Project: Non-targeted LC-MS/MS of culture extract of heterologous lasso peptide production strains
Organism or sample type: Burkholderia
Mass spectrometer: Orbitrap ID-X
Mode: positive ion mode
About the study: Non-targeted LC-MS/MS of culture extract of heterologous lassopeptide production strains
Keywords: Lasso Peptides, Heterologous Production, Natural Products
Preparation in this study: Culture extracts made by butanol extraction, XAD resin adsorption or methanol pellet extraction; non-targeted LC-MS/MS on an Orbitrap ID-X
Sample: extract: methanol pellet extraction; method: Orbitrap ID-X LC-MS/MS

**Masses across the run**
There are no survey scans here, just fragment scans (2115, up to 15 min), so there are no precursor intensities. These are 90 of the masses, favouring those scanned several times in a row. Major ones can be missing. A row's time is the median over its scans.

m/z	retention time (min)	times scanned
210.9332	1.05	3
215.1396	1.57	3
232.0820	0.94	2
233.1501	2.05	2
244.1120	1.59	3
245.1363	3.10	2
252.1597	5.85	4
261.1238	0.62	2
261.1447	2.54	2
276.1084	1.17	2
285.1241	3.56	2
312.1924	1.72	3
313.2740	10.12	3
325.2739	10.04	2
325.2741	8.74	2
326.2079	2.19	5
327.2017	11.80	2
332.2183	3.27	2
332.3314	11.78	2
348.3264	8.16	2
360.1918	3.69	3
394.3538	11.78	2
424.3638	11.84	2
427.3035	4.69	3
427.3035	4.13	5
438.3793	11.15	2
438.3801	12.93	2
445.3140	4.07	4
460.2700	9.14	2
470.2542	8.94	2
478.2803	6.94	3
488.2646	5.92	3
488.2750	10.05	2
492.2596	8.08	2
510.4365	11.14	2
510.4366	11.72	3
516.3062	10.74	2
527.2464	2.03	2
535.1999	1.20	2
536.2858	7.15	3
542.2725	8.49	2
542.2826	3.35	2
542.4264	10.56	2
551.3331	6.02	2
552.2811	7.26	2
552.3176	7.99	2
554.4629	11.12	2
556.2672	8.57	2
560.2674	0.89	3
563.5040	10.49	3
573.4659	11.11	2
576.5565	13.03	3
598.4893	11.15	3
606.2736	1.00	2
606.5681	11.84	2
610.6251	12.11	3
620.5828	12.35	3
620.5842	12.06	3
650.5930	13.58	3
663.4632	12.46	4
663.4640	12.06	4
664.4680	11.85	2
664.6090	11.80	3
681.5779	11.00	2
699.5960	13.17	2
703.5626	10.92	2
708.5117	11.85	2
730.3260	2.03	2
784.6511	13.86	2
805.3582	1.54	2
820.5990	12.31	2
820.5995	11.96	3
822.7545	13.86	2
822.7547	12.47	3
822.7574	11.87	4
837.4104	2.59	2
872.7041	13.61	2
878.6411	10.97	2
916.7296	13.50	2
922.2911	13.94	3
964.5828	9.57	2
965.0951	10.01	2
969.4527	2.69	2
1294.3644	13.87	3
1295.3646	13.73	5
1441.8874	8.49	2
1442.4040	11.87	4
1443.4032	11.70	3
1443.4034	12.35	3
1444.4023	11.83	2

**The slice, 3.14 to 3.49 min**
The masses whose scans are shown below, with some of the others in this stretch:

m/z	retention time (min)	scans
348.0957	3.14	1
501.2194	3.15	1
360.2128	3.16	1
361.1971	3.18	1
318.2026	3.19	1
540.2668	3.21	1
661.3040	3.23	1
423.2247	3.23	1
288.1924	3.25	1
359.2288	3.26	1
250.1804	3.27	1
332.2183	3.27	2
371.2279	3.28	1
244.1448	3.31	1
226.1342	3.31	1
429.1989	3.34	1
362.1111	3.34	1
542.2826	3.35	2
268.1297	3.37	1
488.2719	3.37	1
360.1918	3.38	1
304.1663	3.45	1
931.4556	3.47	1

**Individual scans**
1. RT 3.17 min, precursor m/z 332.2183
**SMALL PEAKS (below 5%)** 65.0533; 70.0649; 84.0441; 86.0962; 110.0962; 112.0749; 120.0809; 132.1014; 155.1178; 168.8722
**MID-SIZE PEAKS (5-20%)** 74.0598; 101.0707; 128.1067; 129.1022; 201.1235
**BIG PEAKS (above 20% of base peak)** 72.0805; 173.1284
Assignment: Ion C15H30N3O5+, likely [M+H]+ of C15H29N3O5; structure open.
Chance of each structure for C15H29N3O5 [M+H]+: Thr-Val-Leu, CC(C)CC(NC(=O)C(NC(=O)C(N)C(C)O)C(C)C)C(=O)O, p=0.20 | Thr-Val-Ile, CCC(C)C(NC(=O)C(NC(=O)C(N)C(C)O)C(C)C)C(=O)O, p=0.14 | not listed, p=0.66
Peak assignments: 70.0649 = C4H8N+ | 72.0805 = C4H10N+ | 74.0598 = C3H8NO+ | 84.0441 = C4H6NO+ | 86.0962 = C5H12N+ | 101.0707 = C4H9N2O+ | 128.1067 = C7H14NO+ | 129.1022 = C6H13N2O+ | 173.1284 = C8H17N2O2+ | 201.1235 = C9H17N2O3+

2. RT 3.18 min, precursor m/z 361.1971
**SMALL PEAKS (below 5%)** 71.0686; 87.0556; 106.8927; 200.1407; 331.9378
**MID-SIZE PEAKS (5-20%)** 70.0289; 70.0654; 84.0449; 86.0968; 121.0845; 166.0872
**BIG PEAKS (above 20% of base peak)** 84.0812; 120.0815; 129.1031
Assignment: Fragments with one fitting formula: 86.0968 C5H12N+, 84.0812 C5H10N+, 84.0449 C4H6NO+, 70.0654 C4H8N+, 70.0289 C3H4NO+. No confident formula. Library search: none.

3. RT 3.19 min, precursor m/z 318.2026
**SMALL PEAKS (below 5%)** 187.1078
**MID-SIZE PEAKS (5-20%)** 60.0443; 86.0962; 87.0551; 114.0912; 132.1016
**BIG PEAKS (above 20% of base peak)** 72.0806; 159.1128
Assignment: Ion C14H28N3O5+, likely [M+H]+ of C14H27N3O5; structure open.
Chance of each structure for C14H27N3O5 [M+H]+: Ser-Val-Leu, CC(C)CC(NC(=O)C(NC(=O)C(N)CO)C(C)C)C(=O)O, p=0.15 | Ser-Val-Ile, CCC(C)C(NC(=O)C(NC(=O)C(N)CO)C(C)C)C(=O)O, p=0.12 | not listed, p=0.73
Peak assignments: 60.0443 = C2H6NO+ | 72.0806 = C4H10N+ | 86.0962 = C5H12N+ | 87.0551 = C3H7N2O+ | 114.0912 = C6H12NO+ | 132.1016 = C6H14NO2+ | 159.1128 = C7H15N2O2+

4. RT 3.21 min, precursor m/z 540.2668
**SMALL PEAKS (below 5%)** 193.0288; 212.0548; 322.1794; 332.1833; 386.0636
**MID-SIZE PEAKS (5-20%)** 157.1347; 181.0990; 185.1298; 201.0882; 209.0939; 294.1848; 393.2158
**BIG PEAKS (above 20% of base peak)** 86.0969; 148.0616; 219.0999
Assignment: Fragments with one fitting formula: 148.0616 C6H6N5+, 86.0969 C5H12N+. No confident formula. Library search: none.

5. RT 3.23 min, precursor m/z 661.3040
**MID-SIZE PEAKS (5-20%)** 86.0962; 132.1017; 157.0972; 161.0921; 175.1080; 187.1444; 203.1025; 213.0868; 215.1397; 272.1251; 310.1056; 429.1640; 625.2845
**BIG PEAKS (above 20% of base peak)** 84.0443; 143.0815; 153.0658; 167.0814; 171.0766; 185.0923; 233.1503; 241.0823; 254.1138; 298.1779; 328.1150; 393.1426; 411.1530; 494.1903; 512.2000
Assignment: Fragments with one fitting formula: 171.0766 C7H11N2O3+, 167.0814 C8H11N2O2+, 161.0921 C6H13N2O3+, 157.0972 C7H13N2O2+, 153.0658 C7H9N2O2+, 143.0815 C6H11N2O2+, 132.1017 C6H14NO2+, 86.0962 C5H12N+, 84.0443 C4H6NO+. No confident formula. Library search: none.

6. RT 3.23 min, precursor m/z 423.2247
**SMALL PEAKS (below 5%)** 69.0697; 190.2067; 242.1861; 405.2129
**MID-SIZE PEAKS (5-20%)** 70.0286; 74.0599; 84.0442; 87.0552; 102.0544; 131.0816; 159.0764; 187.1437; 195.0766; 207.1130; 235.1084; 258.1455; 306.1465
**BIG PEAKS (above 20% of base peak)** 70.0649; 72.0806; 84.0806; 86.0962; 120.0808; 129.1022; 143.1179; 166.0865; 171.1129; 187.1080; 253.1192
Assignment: Ion C20H31N4O6+, likely [M+H]+ of C20H30N4O6; structure open.
Peak assignments: 69.0697 = C5H9+ | 70.0286 = C3H4NO+ | 70.0649 = C4H8N+ | 72.0806 = C4H10N+ | 74.0599 = C3H8NO+ | 84.0442 = C4H6NO+ | 84.0806 = C5H10N+ | 86.0962 = C5H12N+ | 87.0552 = C3H7N2O+ | 102.0544 = C4H8NO2+ | 120.0808 = C8H10N+ | 129.1022 = C6H13N2O+ | 131.0816 = C5H11N2O2+ | 143.1179 = C7H15N2O+ | 159.0764 = C6H11N2O3+ | 166.0865 = C9H12NO2+ | 171.1129 = C8H15N2O2+ | 187.1080 = C8H15N2O3+ | 187.1437 = C9H19N2O2+ | 195.0766 = C9H11N2O3+ | 207.1130 = C11H15N2O2+ | 235.1084 = C12H15N2O3+ | 242.1861 = C12H24N3O2+ | 258.1455 = C11H20N3O4+ | 405.2129 = C20H29N4O5+ loss of H2O

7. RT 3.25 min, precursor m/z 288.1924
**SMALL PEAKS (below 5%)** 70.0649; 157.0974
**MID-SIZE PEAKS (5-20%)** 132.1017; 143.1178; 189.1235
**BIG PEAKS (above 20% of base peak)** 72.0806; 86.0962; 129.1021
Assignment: Ion C13H26N3O4+, likely [M+H]+ of C13H25N3O4; structure open. Class: Polypeptides.
Chance of each structure for C13H25N3O4 [M+H]+: Val-Gly-Ile, CCC(C)C(NC(=O)CNC(=O)C(N)C(C)C)C(=O)O, p=0.36 | Val-Gly-Leu, CC(C)CC(NC(=O)CNC(=O)C(N)C(C)C)C(=O)O, p=0.09 | not listed, p=0.55
Peak assignments: 72.0806 = C4H10N+ | 86.0962 = C5H12N+ | 129.1021 = C6H13N2O+ | 132.1017 = C6H14NO2+ | 143.1178 = C7H15N2O+ | 189.1235 = C8H17N2O3+ loss of C5H9NO

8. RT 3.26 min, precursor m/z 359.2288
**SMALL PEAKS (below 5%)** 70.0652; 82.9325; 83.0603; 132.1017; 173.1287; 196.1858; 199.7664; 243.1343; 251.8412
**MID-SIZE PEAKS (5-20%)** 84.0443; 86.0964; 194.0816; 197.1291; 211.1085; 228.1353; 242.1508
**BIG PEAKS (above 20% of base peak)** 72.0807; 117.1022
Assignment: [M+H]+ of C16H30N4O5; a weak lead is Val-Gln-Ile, CCC(C)C(NC(=O)C(CCC(N)=O)NC(=O)C(N)C(C)C)C(=O)O or something close to it.
Chance of each structure for C16H30N4O5 [M+H]+: Val-Gln-Ile, CCC(C)C(NC(=O)C(CCC(N)=O)NC(=O)C(N)C(C)C)C(=O)O, p=0.15 | Val-Gln-Leu, CC(C)CC(NC(=O)C(CCC(N)=O)NC(=O)C(N)C(C)C)C(=O)O, p=0.13 | not listed, p=0.72
Peak assignments: 72.0807 = C4H10N+ | 84.0443 = C4H6NO+ | 86.0964 = C5H12N+ | 117.1022 = C5H13N2O+ | 132.1017 = C6H14NO2+ | 194.0816 = C10H12NO3+ | 197.1291 = C10H17N2O2+ | 211.1085 = C10H15N2O3+ | 243.1343 = C11H19N2O4+

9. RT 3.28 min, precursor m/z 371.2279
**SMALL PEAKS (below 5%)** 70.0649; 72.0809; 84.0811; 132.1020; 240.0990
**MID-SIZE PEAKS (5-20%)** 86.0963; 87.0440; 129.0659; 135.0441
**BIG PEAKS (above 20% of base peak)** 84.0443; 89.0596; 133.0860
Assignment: Fragments with one fitting formula: 133.0860 C6H13O3+, 129.0659 C5H9N2O2+, 89.0596 C4H9O2+, 87.0440 C4H7O2+, 86.0963 C5H12N+, 84.0443 C4H6NO+. No confident formula. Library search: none.

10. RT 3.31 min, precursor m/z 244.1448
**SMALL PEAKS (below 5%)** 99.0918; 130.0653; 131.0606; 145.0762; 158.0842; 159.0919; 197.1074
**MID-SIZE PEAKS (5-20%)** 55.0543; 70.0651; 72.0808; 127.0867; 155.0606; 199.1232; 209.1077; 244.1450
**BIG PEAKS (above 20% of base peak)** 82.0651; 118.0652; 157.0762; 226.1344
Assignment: Ion C14H18N3O+, likely [M+H]+ of C14H17N3O; structure open. Class: Indoles and derivatives.
Chance of each structure for C14H17N3O [M+H]+: OC(C1=NCCCCN1)c1c[nH]c2ccccc12 (in silico), p=0.13 | not listed, p=0.87
Peak assignments: 55.0543 = C4H7+ | 70.0651 = C4H8N+ | 72.0808 = C4H10N+ | 82.0651 = C5H8N+ | 118.0652 = C8H8N+ | 127.0867 = C6H11N2O+ | 130.0653 = C9H8N+ | 155.0606 = C10H7N2+ loss of C4H11NO | 157.0762 = C10H9N2+ loss of C4H9NO | 199.1232 = C13H15N2+ loss of CH3NO | 209.1077 = C14H13N2+ loss of H2O + NH3 | 226.1344 = C14H16N3+ loss of H2O | 244.1450 = C14H18N3O+ (precursor)

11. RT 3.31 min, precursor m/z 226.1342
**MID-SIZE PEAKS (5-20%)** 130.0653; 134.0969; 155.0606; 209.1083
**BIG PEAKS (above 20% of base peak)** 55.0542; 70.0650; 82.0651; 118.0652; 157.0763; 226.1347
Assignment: Elutes with scan 10, and the two masses fit one molecule, C14H17N3O, as [M+H]+ there and [M+H-H2O]+ here. So this ion is probably C14H16N3+.
Peak assignments: 55.0542 = C4H7+ | 70.0650 = C4H8N+ | 82.0651 = C5H8N+ | 118.0652 = C8H8N+ | 130.0653 = C9H8N+ loss of C5H8N2 | 134.0969 = C9H12N+ loss of C5H4N2 | 155.0606 = C10H7N2+ loss of C4H9N | 157.0763 = C10H9N2+ loss of C4H7N | 226.1347 = C14H16N3+ (precursor)

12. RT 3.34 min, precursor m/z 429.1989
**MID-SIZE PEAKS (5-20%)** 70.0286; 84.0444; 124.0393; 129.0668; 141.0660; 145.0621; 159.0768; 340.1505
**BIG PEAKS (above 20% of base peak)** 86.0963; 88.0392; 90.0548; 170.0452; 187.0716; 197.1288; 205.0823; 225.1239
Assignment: Ion C18H29N4O8+, likely [M+H]+ of C18H28N4O8; structure open.
Peak assignments: 70.0286 = C3H4NO+ | 84.0444 = C4H6NO+ | 86.0963 = C5H12N+ | 88.0392 = C3H6NO2+ | 90.0548 = C3H8NO2+ | 124.0393 = C6H6NO2+ | 129.0668 = C5H9N2O2+ | 141.0660 = C6H9N2O2+ | 159.0768 = C6H11N2O3+ | 170.0452 = C7H8NO4+ | 187.0716 = C7H11N2O4+ | 197.1288 = C10H17N2O2+ | 205.0823 = C7H13N2O5+ | 225.1239 = C11H17N2O3+ | 340.1505 = C15H22N3O6+ loss of C3H7NO2

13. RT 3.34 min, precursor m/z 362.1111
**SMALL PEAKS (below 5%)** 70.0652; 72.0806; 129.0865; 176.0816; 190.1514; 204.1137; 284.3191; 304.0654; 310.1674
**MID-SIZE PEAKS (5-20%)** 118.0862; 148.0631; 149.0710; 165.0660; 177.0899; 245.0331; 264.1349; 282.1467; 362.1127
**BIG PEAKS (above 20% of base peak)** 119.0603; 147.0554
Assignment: Fragments with one fitting formula: 119.0603 C7H7N2+, 118.0862 C5H12NO2+. Ranked ion formulas (unconfirmed): C13H21N3O7P+ 0.22. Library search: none.

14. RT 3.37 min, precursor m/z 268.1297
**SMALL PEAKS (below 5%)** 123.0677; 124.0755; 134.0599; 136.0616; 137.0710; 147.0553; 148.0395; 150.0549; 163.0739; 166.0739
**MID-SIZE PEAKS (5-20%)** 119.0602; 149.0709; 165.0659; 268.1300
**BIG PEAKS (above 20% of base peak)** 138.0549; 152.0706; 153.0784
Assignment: Ion C12H18N3O4+, likely [M+H]+ of C12H17N3O4; structure open.
Peak assignments: 119.0602 = C7H7N2+ | 138.0549 = C7H8NO2+ | 149.0709 = C8H9N2O+ | 152.0706 = C8H10NO2+ | 153.0784 = C8H11NO2+• | 165.0659 = C8H9N2O2+ | 268.1300 = C12H18N3O4+ (precursor)

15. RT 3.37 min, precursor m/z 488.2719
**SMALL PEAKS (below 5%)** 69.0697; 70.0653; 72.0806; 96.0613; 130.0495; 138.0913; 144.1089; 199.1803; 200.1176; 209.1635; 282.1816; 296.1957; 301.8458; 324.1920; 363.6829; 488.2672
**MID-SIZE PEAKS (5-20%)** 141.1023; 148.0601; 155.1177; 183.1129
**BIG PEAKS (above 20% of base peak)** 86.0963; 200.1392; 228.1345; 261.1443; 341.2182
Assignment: Ion C21H38N5O8+, likely [M+H]+ of C21H37N5O8; structure open.
Peak assignments: 69.0697 = C5H9+ | 86.0963 = C5H12N+ | 141.1023 = C7H13N2O+ | 148.0601 = C5H10NO4+ | 155.1177 = C8H15N2O+ | 183.1129 = C9H15N2O2+ | 200.1392 = C9H18N3O2+ | 228.1345 = C10H18N3O3+ | 261.1443 = C11H21N2O5+ | 341.2182 = C16H29N4O4+ | 488.2672 = C21H38N5O8+ (precursor)

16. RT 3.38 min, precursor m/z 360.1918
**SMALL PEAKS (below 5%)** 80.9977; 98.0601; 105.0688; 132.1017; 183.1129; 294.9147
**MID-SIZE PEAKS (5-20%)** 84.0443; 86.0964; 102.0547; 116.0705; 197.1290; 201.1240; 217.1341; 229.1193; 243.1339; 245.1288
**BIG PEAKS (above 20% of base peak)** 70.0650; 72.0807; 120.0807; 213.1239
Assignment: [M+H]+ of C19H25N3O4; a weak lead is Pro-Phe-Pro, O=C(NC(Cc1ccccc1)C(=O)N1CCCC1C(=O)O)C1CCCN1 or something close to it. A better scan would help confirm this.
Peak assignments: 70.0650 = C4H8N+ | 72.0807 = C4H10N+ | 84.0443 = C4H6NO+ | 86.0964 = C5H12N+ | 102.0547 = C4H8NO2+ | 116.0705 = C5H10NO2+ | 120.0807 = C8H10N+ | 132.1017 = C6H14NO2+ | 197.1290 = C10H17N2O2+ | 201.1240 = C9H17N2O3+ | 213.1239 = C10H17N2O3+ | 217.1341 = C13H17N2O+ | 243.1339 = C11H19N2O4+ | 245.1288 = C14H17N2O2+

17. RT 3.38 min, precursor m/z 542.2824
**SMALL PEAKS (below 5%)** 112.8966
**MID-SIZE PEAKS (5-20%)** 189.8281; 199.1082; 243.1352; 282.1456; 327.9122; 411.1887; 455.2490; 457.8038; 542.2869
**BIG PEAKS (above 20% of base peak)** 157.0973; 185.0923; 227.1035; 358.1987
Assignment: Ion C24H40N5O9+, likely [M+H]+ of C24H39N5O9; structure open. Class: Polypeptides.
Chance of each structure for C24H39N5O9 [M+H]+: CC(C)CC(NC(=O)C(CCC(=O)O)NC(=O)C1CCCN1C(=O)C1CCCN1C(=O)C(N)CO)C(=O)O (in silico), p=0.12 | CCC(C)C(NC(=O)C(CCC(=O)O)NC(=O)C1CCCN1C(=O)C1CCCN1C(=O)C(N)CO)C(=O)O (in silico), p=0.08 | not listed, p=0.80
Peak assignments: 157.0973 = C7H13N2O2+ | 185.0923 = C8H13N2O3+ | 199.1082 = C9H15N2O3+ | 227.1035 = C10H15N2O4+ | 282.1456 = C13H20N3O4+ | 455.2490 = C21H35N4O7+ loss of C3H5NO2 | 542.2869 = C24H40N5O9+ (precursor)

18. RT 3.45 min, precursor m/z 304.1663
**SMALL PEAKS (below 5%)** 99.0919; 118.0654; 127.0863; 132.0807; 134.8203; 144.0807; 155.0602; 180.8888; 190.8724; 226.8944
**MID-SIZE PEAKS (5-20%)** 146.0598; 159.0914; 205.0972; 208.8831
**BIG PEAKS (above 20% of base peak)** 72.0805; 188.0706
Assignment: [M+H]+ of C16H21N3O3. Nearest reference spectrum Val-trp, c1[nH]c2ccccc2c1CC(NC(=O)C(N)C(C)C)C(=O)O; the fit is partial, so an isomer is as likely. (Organic acids and derivatives / Carboxylic acids and derivatives).
Peak assignments: 72.0805 = C4H10N+ | 127.0863 = C6H11N2O+ | 132.0807 = C9H10N+ | 144.0807 = C10H10N+ | 146.0598 = C9H8NO+ | 159.0914 = C10H11N2+ | 188.0706 = C11H10NO2+ | 205.0972 = C11H13N2O2+ loss of C5H9NO

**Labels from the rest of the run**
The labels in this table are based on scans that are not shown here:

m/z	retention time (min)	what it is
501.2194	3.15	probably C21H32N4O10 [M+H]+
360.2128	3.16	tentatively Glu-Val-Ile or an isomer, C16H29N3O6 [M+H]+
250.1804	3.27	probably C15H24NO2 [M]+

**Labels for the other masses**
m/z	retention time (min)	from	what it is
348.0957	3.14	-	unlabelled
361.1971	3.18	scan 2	unlabelled
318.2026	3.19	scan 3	probably C14H27N3O5 [M+H]+
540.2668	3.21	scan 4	unlabelled
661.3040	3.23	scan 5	unlabelled
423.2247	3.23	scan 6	probably C20H30N4O6 [M+H]+
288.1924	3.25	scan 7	probably C13H25N3O4 [M+H]+
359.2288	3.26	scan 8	tentatively Val-Gln-Ile or an isomer, C16H30N4O5 [M+H]+
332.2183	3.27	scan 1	probably C15H29N3O5 [M+H]+
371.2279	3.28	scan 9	unlabelled
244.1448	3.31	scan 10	probably C14H17N3O [M+H]+
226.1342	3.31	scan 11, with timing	probably [M+H-H2O]+ of the molecule that gives 244.1448 (C14H17N3O)
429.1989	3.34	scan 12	probably C18H28N4O8 [M+H]+
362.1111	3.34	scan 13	unlabelled
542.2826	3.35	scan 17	probably C24H39N5O9 [M+H]+
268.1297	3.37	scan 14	probably C12H17N3O4 [M+H]+
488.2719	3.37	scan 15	probably C21H37N5O8 [M+H]+
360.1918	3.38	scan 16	tentatively Pro-Phe-Pro or an isomer, C19H25N3O4 [M+H]+
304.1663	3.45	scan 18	tentatively Val-trp or an isomer, C16H21N3O3 [M+H]+
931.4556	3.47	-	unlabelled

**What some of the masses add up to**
- At 3.31 min, 2 masses probably come from one molecule, C14H17N3O: 244.1448 [M+H]+ and 226.1342 [M+H-H2O]+.